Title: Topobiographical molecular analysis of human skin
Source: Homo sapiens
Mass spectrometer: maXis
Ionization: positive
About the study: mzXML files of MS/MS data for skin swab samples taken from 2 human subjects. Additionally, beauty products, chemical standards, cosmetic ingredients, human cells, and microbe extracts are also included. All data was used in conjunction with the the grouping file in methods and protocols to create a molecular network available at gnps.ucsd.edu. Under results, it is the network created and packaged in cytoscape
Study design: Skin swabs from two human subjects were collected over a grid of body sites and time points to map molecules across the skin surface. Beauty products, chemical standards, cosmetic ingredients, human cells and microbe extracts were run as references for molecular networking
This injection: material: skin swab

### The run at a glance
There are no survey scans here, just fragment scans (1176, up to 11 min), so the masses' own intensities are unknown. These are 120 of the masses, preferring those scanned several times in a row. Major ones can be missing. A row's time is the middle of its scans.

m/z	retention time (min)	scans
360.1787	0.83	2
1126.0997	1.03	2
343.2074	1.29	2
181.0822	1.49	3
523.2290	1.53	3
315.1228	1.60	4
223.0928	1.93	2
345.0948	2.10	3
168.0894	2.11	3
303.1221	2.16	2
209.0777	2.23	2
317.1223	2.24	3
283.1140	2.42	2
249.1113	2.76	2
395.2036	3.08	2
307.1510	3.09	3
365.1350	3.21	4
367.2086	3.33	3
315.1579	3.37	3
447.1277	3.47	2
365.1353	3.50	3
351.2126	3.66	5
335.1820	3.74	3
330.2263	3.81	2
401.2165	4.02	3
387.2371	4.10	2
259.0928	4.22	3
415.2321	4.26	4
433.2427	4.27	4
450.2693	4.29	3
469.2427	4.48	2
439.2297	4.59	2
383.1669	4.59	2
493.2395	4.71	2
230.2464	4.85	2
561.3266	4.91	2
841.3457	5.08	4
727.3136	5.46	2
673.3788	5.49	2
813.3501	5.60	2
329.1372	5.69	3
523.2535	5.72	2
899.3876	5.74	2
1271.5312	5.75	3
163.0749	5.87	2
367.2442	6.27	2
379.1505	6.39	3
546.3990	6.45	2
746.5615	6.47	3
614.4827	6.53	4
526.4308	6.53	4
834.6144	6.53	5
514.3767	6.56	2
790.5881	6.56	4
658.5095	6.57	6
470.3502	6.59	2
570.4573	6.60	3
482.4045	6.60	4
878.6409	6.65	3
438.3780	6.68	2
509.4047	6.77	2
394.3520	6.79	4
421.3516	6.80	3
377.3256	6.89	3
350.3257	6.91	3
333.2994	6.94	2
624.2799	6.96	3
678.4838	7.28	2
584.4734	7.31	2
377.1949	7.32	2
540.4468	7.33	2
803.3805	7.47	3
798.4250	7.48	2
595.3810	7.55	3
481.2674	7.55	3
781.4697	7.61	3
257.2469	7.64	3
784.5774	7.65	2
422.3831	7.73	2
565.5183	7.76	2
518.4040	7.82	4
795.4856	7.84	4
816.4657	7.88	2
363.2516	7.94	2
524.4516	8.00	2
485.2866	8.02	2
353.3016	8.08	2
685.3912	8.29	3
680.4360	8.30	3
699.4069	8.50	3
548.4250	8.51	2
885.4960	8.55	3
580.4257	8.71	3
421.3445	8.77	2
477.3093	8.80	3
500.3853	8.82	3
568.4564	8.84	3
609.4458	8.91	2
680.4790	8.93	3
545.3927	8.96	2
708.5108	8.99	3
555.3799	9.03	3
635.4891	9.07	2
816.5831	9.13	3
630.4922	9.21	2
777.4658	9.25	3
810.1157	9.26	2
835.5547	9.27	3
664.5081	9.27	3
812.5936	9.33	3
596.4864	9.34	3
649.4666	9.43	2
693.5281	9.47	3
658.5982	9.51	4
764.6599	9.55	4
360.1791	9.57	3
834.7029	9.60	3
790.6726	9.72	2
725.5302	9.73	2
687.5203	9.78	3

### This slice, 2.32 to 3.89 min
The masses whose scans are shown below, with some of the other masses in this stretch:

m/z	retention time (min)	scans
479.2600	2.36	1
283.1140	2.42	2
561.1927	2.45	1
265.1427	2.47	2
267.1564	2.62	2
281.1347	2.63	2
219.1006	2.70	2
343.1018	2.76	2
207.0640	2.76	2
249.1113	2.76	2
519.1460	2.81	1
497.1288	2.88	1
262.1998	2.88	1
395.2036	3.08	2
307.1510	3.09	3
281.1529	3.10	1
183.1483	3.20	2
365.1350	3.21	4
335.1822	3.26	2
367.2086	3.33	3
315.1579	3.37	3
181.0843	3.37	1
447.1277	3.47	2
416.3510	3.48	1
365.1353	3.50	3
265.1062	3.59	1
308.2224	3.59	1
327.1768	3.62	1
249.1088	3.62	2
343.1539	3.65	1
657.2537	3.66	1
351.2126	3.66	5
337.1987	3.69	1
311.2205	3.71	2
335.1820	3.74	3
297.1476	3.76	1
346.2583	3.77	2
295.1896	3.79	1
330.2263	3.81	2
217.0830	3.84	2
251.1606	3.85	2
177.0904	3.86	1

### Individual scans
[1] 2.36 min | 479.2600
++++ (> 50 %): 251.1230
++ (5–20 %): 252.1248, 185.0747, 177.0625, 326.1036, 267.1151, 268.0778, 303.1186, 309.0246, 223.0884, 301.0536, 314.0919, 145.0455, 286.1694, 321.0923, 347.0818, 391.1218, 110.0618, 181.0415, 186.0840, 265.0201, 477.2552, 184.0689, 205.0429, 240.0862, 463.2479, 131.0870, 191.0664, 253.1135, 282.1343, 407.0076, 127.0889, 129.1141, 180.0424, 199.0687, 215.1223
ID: A weak lead: FA 12:2;O2, C12H20O4, [2M+Na]+. This ion alone may not settle the call. Estimated probability 0.52.
Peak assignments: m/z 321.0923 C14H18NaO7+ loss of C10H22O | m/z 303.1186 C15H20NaO5+ loss of C9H20O3 | m/z 251.1230 C12H20NaO4+ | m/z 215.1223 C9H20NaO4+ | m/z 191.0664 C9H12NaO3+ | m/z 145.0455 C4H10NaO4+

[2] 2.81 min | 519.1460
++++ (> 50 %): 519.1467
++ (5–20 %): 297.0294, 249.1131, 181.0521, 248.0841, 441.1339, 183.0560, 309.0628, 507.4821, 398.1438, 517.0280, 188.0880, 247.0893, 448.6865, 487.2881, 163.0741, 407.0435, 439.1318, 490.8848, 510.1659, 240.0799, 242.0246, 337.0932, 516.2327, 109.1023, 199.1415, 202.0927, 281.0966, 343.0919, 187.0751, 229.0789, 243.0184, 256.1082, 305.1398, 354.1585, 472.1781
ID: Tentative composition C23H28NaO12+. This ion alone may not settle the call.

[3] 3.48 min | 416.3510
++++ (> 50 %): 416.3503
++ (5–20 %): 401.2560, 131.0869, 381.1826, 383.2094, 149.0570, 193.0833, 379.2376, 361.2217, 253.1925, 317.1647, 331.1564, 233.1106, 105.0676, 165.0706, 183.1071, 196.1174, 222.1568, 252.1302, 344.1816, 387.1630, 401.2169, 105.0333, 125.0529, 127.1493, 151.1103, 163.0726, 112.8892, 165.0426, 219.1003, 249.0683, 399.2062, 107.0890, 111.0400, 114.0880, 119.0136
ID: Tentative composition C27H46NO2+.

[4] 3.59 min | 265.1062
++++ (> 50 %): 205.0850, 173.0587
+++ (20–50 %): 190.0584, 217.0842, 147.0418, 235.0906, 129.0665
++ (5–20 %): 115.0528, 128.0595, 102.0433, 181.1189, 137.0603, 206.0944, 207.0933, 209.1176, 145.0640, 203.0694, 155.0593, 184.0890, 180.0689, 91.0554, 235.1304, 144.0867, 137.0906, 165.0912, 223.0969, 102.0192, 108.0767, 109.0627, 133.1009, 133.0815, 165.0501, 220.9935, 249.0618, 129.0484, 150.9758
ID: Tentative composition C14H17O5+. Estimated probability 0.58.
Structure candidates for C14H16O5 [M+H]+, most likely first: C=CC1C2C=C(C(=O)OC)C3C1COC3(OC)C2=O, p=9% | COC(=O)C12C=CC(=O)C3(OC)OCC(C=CC1)C23, p=3% | COC(=O)C1=C(O)CCc2c1ccc(OC)c2OC, p=3% | not listed, p=85%
Peak assignments: m/z 223.0969 C12H15O4+ loss of C2H2O | m/z 217.0842 C13H13O3+ loss of CH4O2 | m/z 209.1176 C12H17O3+ loss of C2O2 | m/z 205.0850 C12H13O3+ loss of C2H4O2 | m/z 203.0694 C12H11O3+ loss of C2H6O2 | m/z 173.0587 C11H9O2+ loss of C3H8O3 | m/z 165.0912 C10H13O2+ loss of C4H4O3 | m/z 147.0418 C9H7O2+ loss of C5H10O3 | m/z 145.0640 C10H9O+ loss of C4H8O4 | m/z 137.0603 C8H9O2+ loss of C6H8O3 | m/z 133.1009 C10H13+ loss of C4H4O5 | m/z 115.0528 C9H7+ loss of C5H10O5 | m/z 109.0627 C7H9O+ loss of C7H8O4 | m/z 91.0554 C7H7+ loss of C7H10O5

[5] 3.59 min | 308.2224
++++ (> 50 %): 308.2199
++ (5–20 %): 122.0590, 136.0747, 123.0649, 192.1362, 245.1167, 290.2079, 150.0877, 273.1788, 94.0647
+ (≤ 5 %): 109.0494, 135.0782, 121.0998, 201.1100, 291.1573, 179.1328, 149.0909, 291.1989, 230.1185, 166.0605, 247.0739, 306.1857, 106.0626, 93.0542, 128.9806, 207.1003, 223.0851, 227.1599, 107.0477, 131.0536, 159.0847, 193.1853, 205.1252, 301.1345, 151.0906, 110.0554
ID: Tentative composition C18H30NO3+.

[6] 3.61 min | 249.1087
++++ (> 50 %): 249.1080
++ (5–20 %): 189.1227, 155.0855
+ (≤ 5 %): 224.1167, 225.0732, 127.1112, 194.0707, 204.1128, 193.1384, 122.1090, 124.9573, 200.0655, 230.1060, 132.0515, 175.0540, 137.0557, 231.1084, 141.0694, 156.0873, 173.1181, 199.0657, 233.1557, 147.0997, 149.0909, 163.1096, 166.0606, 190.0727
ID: C12H18NaO4+; most likely C12H18O4 as [M+Na]+. No structure assigned. This ion alone may not settle the call. Estimated probability 0.82.
Peak assignments: m/z 249.1080 precursor | m/z 173.1181 C9H17O3+ loss of C3HNaO | m/z 163.1096 C9H16NaO+ loss of C3H2O3 | m/z 155.0855 C12H11+ | m/z 149.0909 C8H14NaO+ loss of C4H4O3 | m/z 147.0997 C7H15O3+ loss of C5H3NaO | m/z 141.0694 C11H9+ | m/z 137.0557 C6H10NaO2+ loss of C6H8O2 | m/z 127.1112 C8H15O+ loss of C4H3NaO3

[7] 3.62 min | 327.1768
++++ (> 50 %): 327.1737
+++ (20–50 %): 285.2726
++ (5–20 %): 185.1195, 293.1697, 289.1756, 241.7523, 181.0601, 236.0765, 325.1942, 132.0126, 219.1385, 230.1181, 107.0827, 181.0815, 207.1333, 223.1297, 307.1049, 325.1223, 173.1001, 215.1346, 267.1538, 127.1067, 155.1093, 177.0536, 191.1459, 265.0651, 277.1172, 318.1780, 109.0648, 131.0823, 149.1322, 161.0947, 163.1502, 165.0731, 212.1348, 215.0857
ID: Composition C15H28NaO6+; not identified further. This ion alone may not settle the call.

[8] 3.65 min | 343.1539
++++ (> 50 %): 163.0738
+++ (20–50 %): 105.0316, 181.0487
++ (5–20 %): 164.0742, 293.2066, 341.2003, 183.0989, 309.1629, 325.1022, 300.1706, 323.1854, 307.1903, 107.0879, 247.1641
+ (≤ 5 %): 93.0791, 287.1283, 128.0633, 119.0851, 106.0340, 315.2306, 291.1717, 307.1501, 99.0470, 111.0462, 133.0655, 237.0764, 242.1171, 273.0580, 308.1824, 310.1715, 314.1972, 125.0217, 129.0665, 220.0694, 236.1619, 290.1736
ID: [M+H]+ of C20H22O5; probably Di(propylene glycol) dibenzoate, CC(COCC(C)OC(=O)c1ccccc1)OC(=O)c1ccccc1 or a near isomer. Estimated probability 0.75. Likely class: Benzene and substituted derivatives.
Structure candidates for C20H22O5 [M+H]+, most likely first: Di(propylene glycol) dibenzoate, CC(COCC(C)OC(=O)c1ccccc1)OC(=O)c1ccccc1, p=43% | 3-(3-benzoyloxypropoxy)propyl benzoate, O=C(OCCCOCCCOC(=O)c1ccccc1)c1ccccc1, p=8% | 2-(2-benzoyloxypropoxy)propyl benzoate, CC(COC(=O)c1ccccc1)OCC(C)OC(=O)c1ccccc1, p=7% | not listed, p=42%
Peak assignments: m/z 287.1283 C17H19O4+ loss of C3H4O | m/z 237.0764 C12H13O5+ loss of C8H10 | m/z 183.0989 C10H15O3+ loss of C10H8O2 | m/z 181.0487 C9H9O4+ loss of C11H14O | m/z 163.0738 C10H11O2+ loss of C10H12O3 | m/z 133.0655 C9H9O+ | m/z 119.0851 C9H11+ | m/z 105.0316 C7H5O+

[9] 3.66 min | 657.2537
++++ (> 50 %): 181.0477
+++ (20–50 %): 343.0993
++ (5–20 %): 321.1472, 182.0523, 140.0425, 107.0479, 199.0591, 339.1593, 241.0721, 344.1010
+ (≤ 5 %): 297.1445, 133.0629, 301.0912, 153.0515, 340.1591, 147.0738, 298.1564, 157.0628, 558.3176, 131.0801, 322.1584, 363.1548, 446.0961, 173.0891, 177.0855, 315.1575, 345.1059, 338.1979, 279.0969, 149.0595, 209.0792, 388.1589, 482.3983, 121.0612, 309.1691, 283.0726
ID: C34H41O13+; most likely C34H40O13 as [M+H]+. No structure assigned. Estimated probability 0.77.
Structure candidates for C34H40O13 [M+H]+, most likely first: COc1cc(C(=O)OCC2OC(OC(CCc3ccc(O)cc3)CC(=O)CCc3ccc(O)cc3)C(O)C(O)C2O)cc(OC)c1O (in silico), p=12% | not listed, p=88%
Peak assignments: m/z 343.0993 C15H19O9+ | m/z 321.1472 C21H21O3+ | m/z 301.0912 C13H17O8+ | m/z 297.1445 C19H21O3+ | m/z 241.0721 C11H13O6+ | m/z 199.0591 C9H11O5+ | m/z 181.0477 C9H9O4+ | m/z 133.0629 C9H9O+ | m/z 107.0479 C7H7O+

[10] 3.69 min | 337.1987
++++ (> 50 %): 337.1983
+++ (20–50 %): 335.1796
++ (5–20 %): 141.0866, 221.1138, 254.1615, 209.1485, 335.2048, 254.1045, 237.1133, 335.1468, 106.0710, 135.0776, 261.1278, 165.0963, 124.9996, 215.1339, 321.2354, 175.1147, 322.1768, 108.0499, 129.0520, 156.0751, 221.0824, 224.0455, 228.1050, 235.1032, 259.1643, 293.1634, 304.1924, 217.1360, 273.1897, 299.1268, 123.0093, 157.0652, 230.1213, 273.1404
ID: Tentative composition C17H30NaO5+. The call may need more than this one scan.

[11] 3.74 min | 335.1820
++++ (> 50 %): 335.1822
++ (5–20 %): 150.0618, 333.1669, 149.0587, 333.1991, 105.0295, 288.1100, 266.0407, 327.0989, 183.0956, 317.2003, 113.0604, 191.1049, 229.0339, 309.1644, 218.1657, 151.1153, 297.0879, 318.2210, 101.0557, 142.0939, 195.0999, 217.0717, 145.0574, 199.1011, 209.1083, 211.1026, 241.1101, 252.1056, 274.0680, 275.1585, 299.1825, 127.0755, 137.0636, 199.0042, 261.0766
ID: Tentative composition C17H28NaO5+. This ion alone may not settle the call.

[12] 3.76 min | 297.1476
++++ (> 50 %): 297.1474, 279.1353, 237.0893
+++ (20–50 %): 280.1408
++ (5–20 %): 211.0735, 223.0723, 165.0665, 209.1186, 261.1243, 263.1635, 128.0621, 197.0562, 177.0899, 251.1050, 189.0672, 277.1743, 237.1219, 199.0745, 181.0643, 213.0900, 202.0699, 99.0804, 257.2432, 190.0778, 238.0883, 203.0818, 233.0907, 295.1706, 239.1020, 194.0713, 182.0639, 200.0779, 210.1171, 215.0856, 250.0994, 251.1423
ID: Tentative composition C19H21O3+. This scan alone may not settle the call. Estimated probability 0.78.
Structure candidates for C19H20O3 [M+H]+, most likely first: Cryptotanshinone, CC1COC2=C1C(=O)C(=O)c1c2ccc2c1CCCC2(C)C, p=7% | CC1CC2=C(O1)c1ccc3c(c1C(=O)C2=O)CCCC3(C)C, p=5% | not listed, p=88%
Peak assignments: m/z 297.1474 precursor | m/z 279.1353 C19H19O2+ loss of H2O | m/z 261.1243 C19H17O+ loss of 2 H2O | m/z 251.1423 C18H19O+ loss of CH2O2 | m/z 251.1050 C17H15O2+ loss of C2H6O | m/z 237.0893 C16H13O2+ loss of C3H8O | m/z 223.0723 C15H11O2+ loss of C4H10O | m/z 215.0856 C17H11+ | m/z 213.0900 C14H13O2+ loss of C5H8O | m/z 211.0735 C14H11O2+ loss of C5H10O | m/z 199.0745 C13H11O2+ loss of C6H10O | m/z 181.0643 C13H9O+ loss of C6H12O2 | m/z 177.0899 C11H13O2+ loss of C8H8O | m/z 99.0804 C6H11O+ loss of C13H10O2

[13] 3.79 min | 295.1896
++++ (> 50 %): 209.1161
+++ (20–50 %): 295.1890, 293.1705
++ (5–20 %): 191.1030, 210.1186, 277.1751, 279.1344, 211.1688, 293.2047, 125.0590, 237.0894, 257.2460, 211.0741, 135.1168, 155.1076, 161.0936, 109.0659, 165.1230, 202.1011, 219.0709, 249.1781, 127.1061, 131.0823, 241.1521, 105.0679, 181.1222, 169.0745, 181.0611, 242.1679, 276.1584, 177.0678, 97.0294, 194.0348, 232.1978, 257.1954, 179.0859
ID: Tentative composition C17H27O4+. This scan alone may not settle the call. Estimated probability 0.75.
Peak assignments: m/z 295.1890 precursor | m/z 277.1751 C17H25O3+ loss of H2O | m/z 211.1688 C13H23O2+ loss of C4H4O2 | m/z 209.1161 C12H17O3+ loss of C5H10O | m/z 181.1222 C11H17O2+ loss of C6H10O2 | m/z 179.0859 C14H11+ | m/z 161.0936 C11H13O+ loss of C6H14O3 | m/z 155.1076 C9H15O2+ loss of C8H12O2 | m/z 135.1168 C10H15+ loss of C7H12O4 | m/z 125.0590 C7H9O2+ loss of C10H18O2 | m/z 109.0659 C7H9O+ loss of C10H18O3 | m/z 105.0679 C8H9+ loss of C9H18O4 | m/z 97.0294 C5H5O2+ loss of C12H22O2

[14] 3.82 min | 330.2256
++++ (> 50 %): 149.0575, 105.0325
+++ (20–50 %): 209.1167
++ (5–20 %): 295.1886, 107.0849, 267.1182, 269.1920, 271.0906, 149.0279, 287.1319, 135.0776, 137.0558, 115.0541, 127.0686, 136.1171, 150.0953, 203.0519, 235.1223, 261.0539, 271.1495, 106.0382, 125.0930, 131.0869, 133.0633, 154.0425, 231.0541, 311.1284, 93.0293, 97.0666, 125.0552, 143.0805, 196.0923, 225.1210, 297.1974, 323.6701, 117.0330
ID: Tentative composition C17H32NO5+. This scan alone may not settle the call. Estimated probability 0.80.
Peak assignments: m/z 295.1886 C17H27O4+ loss of H2O + NH3 | m/z 271.1495 C14H23O5+ loss of C3H9N | m/z 149.0575 C9H9O2+ | m/z 133.0633 C9H9O+ | m/z 117.0330 C8H5O+ | m/z 115.0541 C9H7+ | m/z 107.0849 C8H11+ | m/z 105.0325 C7H5O+

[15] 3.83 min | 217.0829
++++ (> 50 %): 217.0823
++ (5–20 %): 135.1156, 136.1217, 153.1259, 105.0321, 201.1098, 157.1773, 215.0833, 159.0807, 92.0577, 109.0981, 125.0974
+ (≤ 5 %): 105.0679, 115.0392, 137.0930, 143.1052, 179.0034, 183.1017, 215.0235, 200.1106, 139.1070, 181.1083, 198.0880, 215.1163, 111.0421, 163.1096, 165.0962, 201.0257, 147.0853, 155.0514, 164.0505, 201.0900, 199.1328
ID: Composition C11H14NaO3+; not identified further. This ion alone may not settle the call.

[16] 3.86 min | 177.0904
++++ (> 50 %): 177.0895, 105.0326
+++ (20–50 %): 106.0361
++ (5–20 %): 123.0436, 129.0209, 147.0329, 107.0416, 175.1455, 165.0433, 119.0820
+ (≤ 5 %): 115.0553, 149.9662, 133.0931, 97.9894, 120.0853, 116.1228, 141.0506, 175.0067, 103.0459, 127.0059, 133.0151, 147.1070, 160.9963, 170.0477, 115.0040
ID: Tentative composition C11H13O2+. This scan alone may not settle the call. Estimated probability 0.69.
Peak assignments: m/z 177.0895 precursor | m/z 123.0436 C7H7O2+ loss of C4H6 | m/z 115.0553 C9H7+ loss of C2H6O2 | m/z 105.0326 C7H5O+ loss of C4H8O

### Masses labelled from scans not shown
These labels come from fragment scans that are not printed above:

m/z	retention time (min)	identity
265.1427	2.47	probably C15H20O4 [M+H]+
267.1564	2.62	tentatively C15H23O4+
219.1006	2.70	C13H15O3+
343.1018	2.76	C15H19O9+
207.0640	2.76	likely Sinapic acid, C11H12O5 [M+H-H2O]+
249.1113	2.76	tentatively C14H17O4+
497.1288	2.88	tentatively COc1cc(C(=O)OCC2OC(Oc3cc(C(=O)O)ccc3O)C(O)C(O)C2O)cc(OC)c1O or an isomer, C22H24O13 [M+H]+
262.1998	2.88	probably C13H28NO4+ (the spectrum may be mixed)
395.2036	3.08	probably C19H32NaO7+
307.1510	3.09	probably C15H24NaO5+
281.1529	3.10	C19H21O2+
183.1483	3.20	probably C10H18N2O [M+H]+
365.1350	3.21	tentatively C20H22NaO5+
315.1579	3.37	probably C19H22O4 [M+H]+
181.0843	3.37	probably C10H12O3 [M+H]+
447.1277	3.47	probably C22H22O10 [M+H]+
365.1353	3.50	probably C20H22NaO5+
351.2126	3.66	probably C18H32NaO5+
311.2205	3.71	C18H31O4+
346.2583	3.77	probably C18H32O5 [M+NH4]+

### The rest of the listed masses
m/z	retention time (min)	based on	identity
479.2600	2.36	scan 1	tentatively FA 12:2;O2, C12H20O4 [2M+Na]+
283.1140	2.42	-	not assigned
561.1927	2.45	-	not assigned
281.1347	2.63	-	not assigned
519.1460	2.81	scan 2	tentatively C23H28NaO12+
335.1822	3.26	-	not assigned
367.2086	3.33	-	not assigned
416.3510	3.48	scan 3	tentatively C27H46NO2+
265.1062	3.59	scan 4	tentatively C14H17O5+
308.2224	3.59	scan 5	tentatively C18H30NO3+
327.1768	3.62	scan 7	probably C15H28NaO6+
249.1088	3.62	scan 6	probably C12H18O4 [M+Na]+
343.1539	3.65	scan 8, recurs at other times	likely Di(propylene glycol) dibenzoate or an isomer, C20H22O5 [M+H]+, usually a lab contaminant (perhaps background, or a peak's tail)
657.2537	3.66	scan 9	probably C34H40O13 [M+H]+
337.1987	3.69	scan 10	tentatively C17H30NaO5+
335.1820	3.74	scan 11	tentatively C17H28NaO5+
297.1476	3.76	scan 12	tentatively C19H21O3+
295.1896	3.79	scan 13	tentatively C17H27O4+
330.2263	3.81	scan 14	tentatively C17H32NO5+
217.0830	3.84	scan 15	probably C11H14NaO3+
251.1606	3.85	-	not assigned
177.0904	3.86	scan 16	tentatively C11H13O2+